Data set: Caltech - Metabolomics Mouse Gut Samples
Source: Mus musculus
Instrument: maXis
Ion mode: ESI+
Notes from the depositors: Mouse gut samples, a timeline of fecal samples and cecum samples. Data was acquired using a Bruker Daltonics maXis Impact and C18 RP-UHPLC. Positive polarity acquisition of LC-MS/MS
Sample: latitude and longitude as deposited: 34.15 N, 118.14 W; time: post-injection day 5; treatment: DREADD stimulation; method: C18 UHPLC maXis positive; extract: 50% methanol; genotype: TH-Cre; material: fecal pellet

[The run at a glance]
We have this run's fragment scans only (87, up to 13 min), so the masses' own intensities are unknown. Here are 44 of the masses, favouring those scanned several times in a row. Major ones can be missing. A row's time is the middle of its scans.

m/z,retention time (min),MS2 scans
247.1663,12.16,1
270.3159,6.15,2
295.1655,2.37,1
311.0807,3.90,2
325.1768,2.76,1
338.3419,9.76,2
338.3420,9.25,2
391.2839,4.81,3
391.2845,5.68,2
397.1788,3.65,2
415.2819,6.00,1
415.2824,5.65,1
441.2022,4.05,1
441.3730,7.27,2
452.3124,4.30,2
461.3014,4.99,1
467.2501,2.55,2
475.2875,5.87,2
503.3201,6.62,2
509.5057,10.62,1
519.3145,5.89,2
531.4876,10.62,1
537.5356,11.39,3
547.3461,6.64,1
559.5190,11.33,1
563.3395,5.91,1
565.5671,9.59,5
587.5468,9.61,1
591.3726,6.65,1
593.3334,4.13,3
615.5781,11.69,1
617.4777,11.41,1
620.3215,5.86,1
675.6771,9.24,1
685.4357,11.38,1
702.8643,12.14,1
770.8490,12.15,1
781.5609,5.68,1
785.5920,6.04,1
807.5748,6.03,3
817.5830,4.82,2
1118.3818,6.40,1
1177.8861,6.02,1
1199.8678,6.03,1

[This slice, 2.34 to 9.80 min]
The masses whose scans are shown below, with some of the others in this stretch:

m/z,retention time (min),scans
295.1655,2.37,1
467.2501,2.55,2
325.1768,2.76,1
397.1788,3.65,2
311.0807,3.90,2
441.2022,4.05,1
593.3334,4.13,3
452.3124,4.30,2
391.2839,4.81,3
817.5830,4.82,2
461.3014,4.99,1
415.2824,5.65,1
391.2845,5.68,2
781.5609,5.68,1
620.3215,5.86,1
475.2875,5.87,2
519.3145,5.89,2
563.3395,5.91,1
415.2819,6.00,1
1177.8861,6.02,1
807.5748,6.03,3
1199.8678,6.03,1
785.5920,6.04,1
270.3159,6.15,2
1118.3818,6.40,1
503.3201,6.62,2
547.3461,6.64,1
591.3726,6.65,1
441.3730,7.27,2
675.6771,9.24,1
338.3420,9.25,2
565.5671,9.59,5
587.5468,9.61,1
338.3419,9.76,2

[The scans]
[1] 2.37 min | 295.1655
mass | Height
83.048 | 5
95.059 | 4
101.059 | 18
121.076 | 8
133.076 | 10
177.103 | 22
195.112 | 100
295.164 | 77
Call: Tentative composition C15H23N2O4+.

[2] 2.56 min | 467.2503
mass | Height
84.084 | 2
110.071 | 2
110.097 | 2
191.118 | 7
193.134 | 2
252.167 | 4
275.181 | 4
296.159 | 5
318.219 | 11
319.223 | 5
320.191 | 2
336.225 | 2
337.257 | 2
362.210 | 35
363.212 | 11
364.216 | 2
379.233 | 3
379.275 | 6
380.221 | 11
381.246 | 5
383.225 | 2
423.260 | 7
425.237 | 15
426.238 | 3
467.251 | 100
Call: Mass differences fit C2H2O to 425.237, CO2 to 423.260. Assigned ions: 425.237 C20H33N4O6+, 379.233 C19H31N4O4+, 296.159 C14H22N3O4+, 191.118 C11H15N2O+. Tentative composition C22H35N4O7+.

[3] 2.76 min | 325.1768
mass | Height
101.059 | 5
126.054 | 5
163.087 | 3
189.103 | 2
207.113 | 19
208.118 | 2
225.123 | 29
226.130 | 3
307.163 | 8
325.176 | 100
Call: Tentative composition C16H25N2O5+. This scan alone may not settle the call.
Structure candidates for C16H24N2O5 [M+H]+, most likely first:
Z-DAP(BOC)-OL, CC(C)(C)OC(=O)NCC(CO)NC(=O)OCc1ccccc1 (0.08)
CC(C)(C)OC(=O)NC(CO)CNC(=O)OCc1ccccc1 (0.05)
other (0.87)

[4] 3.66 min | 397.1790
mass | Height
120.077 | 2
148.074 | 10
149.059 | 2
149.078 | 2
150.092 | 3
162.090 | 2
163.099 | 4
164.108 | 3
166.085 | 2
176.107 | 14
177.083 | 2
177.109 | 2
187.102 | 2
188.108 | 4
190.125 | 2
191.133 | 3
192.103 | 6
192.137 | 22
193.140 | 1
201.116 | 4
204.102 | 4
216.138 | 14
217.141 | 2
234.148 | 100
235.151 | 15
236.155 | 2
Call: Assigned ions: 234.148 C14H20NO2+, 192.137 C12H18NO+. Tentative composition C19H29N2O5S+.

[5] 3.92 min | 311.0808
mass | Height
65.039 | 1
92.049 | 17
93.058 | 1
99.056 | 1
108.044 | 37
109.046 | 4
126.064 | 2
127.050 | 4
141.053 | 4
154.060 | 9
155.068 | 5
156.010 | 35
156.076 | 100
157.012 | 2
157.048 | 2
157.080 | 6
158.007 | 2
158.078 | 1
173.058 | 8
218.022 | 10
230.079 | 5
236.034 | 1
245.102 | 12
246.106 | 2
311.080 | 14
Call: [M+H]+ of C12H14N4O4S, probably Sulfadimethoxine, COc1cc(NS(=O)(=O)c2ccc(N)cc2)nc(OC)n1. Class: Benzene and substituted derivatives.
Structure candidates for C12H14N4O4S [M+H]+, most likely first:
Sulfadimethoxine, COc1cc(NS(=O)(=O)c2ccc(N)cc2)nc(OC)n1 (0.79)
sulphamoprine, COc1cc(OC)nc(NS(=O)(=O)c2ccc(N)cc2)n1 (0.09)
Sulfadoxine, COc1ncnc(NS(=O)(=O)c2ccc(N)cc2)c1OC (0.05)
other (0.07)

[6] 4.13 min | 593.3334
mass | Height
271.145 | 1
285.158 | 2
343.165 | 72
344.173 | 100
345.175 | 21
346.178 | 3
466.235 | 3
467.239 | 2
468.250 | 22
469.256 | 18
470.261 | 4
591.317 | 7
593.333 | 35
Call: Likely formula C33H44N4O6 ([M+H]+, ion C33H45N4O6+). Class: Tetrapyrroles and derivatives.
Structure candidates for C33H44N4O6 [M+H]+, most likely first:
CCC1=C(C)C(Cc2[nH]c(C=C3N=C(CC4NC(=O)C(C)C4CC)C(C)=C3CCC(=O)O)c(CCC(=O)O)c2C)NC1=O (in silico) (0.16)
other (0.84)

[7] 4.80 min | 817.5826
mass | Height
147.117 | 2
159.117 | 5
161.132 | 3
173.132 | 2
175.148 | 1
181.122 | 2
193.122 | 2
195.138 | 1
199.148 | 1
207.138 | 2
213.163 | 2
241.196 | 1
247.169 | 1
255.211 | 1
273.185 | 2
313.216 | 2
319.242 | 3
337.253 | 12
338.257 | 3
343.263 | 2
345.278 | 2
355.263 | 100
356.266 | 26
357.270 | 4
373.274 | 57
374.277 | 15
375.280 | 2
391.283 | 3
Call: The ion is C48H81O10+.

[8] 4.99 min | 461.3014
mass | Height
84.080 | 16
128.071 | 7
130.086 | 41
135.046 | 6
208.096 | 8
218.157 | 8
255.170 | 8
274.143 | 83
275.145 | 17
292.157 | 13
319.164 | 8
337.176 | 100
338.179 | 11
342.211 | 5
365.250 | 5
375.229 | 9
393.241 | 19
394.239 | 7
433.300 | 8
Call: Peaks explained: 274.143 C16H20NO3+, 130.086 C6H12NO2+. Likely formula C26H40N2O5 ([M+H]+, ion C26H41N2O5+).

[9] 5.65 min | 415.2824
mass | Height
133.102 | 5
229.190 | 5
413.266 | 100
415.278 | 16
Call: Tentative composition C24H40NaO4+.

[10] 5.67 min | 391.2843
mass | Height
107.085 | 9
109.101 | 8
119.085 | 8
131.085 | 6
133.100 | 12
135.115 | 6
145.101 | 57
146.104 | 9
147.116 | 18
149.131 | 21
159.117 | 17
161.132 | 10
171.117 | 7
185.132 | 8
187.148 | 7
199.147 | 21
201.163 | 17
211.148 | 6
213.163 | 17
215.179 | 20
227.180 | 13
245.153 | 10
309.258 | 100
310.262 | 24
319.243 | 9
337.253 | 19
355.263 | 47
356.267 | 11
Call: C24H38O4, seen as [M+H]+. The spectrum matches 12-Ketolithocholic acid, CC(CCC(=O)O)C1CCC2C3CCC4CC(O)CCC4(C)C3CC(=O)C12C (MSI level 2).

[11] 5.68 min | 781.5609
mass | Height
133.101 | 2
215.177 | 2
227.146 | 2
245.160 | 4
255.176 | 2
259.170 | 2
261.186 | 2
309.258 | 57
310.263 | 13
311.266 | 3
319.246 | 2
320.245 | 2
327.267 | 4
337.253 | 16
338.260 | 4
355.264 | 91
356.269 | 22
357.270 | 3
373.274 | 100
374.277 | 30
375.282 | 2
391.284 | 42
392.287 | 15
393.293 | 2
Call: Elutes with scan 10, and the two masses fit one molecule, C24H38O4, as [M+H]+ there and [2M+H]+ here. So this ion is probably C48H77O8+.

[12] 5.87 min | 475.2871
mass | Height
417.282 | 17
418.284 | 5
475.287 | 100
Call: Likely formula C22H44O9 ([M+Na]+, ion C22H44NaO9+).
Structure candidates for C22H44O9 [M+Na]+, most likely first:
CCCCCCCCOCCOCCOCCOCCOCCOCCOCC(=O)O (0.46)
other (0.54)

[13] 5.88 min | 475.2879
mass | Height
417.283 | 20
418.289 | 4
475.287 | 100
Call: Likely formula C22H44O9 ([M+Na]+, ion C22H44NaO9+).
Structure candidates for C22H44O9 [M+Na]+, most likely first:
CCCCCCCCOCCOCCOCCOCCOCCOCCOCC(=O)O (0.46)
other (0.54)

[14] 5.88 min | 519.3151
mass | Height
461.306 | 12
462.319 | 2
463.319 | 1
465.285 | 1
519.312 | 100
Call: [M+Na]+ of C24H48O10; best candidate, uncertain: CCCCCCCCOCCOCCOCCOCCOCCOCCOCCOCC(=O)O. Class: Carboxylic acids and derivatives.
Structure candidates for C24H48O10 [M+Na]+, most likely first:
CCCCCCCCOCCOCCOCCOCCOCCOCCOCCOCC(=O)O (0.60)
other (0.40)

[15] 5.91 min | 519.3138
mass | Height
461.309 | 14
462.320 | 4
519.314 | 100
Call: Tentative composition C24H48NaO10+. This scan alone may not settle the call.

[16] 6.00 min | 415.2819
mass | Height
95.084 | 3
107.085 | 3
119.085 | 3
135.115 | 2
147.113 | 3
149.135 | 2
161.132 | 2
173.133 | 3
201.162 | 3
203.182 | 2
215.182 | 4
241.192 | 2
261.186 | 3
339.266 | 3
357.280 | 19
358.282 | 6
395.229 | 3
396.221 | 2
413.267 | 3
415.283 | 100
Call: The ion is C24H40NaO4+. Possibly formed in the source.

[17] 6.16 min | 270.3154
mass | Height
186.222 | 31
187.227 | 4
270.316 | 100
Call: The ion is C18H40N+. Class: Organonitrogen compounds.

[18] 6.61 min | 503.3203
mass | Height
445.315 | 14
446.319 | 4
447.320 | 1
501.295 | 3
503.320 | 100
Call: Likely formula C24H48O9 ([M+Na]+, ion C24H48NaO9+). This scan alone may not settle the call.
Structure candidates for C24H48O9 [M+Na]+, most likely first:
CCCCCCCCCCOCCOCCOCCOCCOCCOCCOCC(=O)O (0.33)
other (0.67)

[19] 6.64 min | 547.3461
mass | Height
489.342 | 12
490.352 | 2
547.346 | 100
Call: Likely formula C26H52O10 ([M+Na]+, ion C26H52NaO10+).

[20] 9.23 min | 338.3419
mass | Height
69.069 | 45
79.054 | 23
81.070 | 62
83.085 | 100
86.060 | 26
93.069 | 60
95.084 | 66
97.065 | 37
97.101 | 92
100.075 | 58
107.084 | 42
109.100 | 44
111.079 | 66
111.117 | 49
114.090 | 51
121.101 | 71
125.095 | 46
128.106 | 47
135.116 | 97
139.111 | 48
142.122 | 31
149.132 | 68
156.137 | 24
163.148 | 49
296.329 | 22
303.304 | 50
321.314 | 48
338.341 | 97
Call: Mass differences fit NH3 to 321.314, H2O + NH3 to 303.304. Peaks explained: 149.132 C11H17+, 135.116 C10H15+, 121.101 C9H13+, 111.079 C7H11O+, 97.101 C7H13+, 83.085 C6H11+. Likely formula C22H43NO ([M+H]+, ion C22H44NO+).

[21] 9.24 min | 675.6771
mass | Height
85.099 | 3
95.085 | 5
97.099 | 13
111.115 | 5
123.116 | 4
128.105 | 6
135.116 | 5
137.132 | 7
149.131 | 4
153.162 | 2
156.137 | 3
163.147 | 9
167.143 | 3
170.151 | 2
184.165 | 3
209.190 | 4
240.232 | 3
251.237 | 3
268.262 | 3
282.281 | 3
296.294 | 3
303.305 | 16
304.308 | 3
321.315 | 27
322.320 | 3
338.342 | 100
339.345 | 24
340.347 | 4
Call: Comes out with scan 20, and together they fit one molecule, C22H43NO, as [M+H]+ there and [2M+H]+ here. So this ion is probably C44H87N2O2+.

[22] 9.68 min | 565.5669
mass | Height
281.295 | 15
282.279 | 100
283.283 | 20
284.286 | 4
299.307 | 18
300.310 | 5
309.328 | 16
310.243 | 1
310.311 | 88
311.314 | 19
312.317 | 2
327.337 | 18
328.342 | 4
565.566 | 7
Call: Likely N-[2-(hexadecanoylamino)ethyl]octadecanamide, CCCCCCCCCCCCCCCCCC(=O)NCCNC(=O)CCCCCCCCCCCCCCC or a close isomer (C36H72N2O2, [M+H]+).

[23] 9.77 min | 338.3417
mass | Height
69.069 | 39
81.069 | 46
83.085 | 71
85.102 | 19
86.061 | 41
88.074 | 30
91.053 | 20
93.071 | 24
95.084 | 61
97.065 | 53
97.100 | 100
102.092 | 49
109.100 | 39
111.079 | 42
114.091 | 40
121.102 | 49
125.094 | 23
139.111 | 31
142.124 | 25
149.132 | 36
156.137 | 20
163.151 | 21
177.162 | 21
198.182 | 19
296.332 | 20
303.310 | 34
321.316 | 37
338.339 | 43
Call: A weak lead: FA 22:1 amide, C22H43NO, [M+H]+.

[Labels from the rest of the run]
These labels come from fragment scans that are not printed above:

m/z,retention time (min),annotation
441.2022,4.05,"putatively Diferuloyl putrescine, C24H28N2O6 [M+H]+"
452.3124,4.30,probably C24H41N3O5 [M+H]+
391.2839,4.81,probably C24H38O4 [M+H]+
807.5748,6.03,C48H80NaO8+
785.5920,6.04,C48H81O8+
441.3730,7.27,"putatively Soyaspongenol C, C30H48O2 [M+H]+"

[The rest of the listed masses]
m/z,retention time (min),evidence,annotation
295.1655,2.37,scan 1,tentatively C15H23N2O4+
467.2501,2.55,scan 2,tentatively C22H35N4O7+
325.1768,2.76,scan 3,tentatively C16H25N2O5+
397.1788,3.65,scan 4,tentatively C19H29N2O5S+
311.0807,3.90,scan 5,"likely Sulfadimethoxine, C12H14N4O4S [M+H]+, often an added standard"
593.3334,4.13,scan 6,probably C33H44N4O6 [M+H]+
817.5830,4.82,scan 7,probably C48H81O10+
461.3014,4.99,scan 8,probably C26H40N2O5 [M+H]+
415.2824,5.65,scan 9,tentatively C24H40NaO4+
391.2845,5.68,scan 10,"putatively 12-Ketolithocholic acid, C24H38O4 [M+H]+"
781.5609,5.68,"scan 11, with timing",probably [2M+H]+ of the molecule that gives 391.2845 (putatively 12-Ketolithocholic acid)
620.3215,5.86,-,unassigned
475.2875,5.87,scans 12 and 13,probably C22H44O9 [M+Na]+
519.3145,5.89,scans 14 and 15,"tentatively CCCCCCCCOCCOCCOCCOCCOCCOCCOCCOCC(=O)O, C24H48O10 [M+Na]+, usually a lab contaminant"
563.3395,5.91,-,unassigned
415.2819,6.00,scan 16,probably C24H40NaO4+
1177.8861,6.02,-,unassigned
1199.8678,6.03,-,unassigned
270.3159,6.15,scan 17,C18H40N+
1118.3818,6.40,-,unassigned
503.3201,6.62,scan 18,probably C24H48O9 [M+Na]+
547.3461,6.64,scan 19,probably C26H52O10 [M+Na]+
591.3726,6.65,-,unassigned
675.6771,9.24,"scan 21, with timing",probably [2M+H]+ of the molecule that gives 338.3420 (C22H43NO)
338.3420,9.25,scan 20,probably C22H43NO [M+H]+
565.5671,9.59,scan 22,"likely N-[2-(hexadecanoylamino)ethyl]octadecanamide or an isomer, C36H72N2O2 [M+H]+, usually a lab contaminant"
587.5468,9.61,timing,"probably [M+Na]+ of the molecule that gives 565.5671 (likely N-[2-(hexadecanoylamino)ethyl]octadecanamide or an isomer), usually a lab contaminant"
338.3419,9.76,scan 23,"tentatively FA 22:1 amide, C22H43NO [M+H]+, usually a lab contaminant"

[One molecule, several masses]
- At 5.68 min, 2 masses probably come from one molecule, putatively 12-Ketolithocholic acid (C24H38O4): 391.2845 [M+H]+ and 781.5609 [2M+H]+.
- At 9.25 min, 2 masses probably come from one molecule, C22H43NO: 338.3420 [M+H]+ and 675.6771 [2M+H]+.
- At 9.59 min, 2 masses probably come from one molecule, likely N-[2-(hexadecanoylamino)ethyl]octadecanamide or an isomer (C36H72N2O2), usually a lab contaminant: 565.5671 [M+H]+ and 587.5468 [M+Na]+.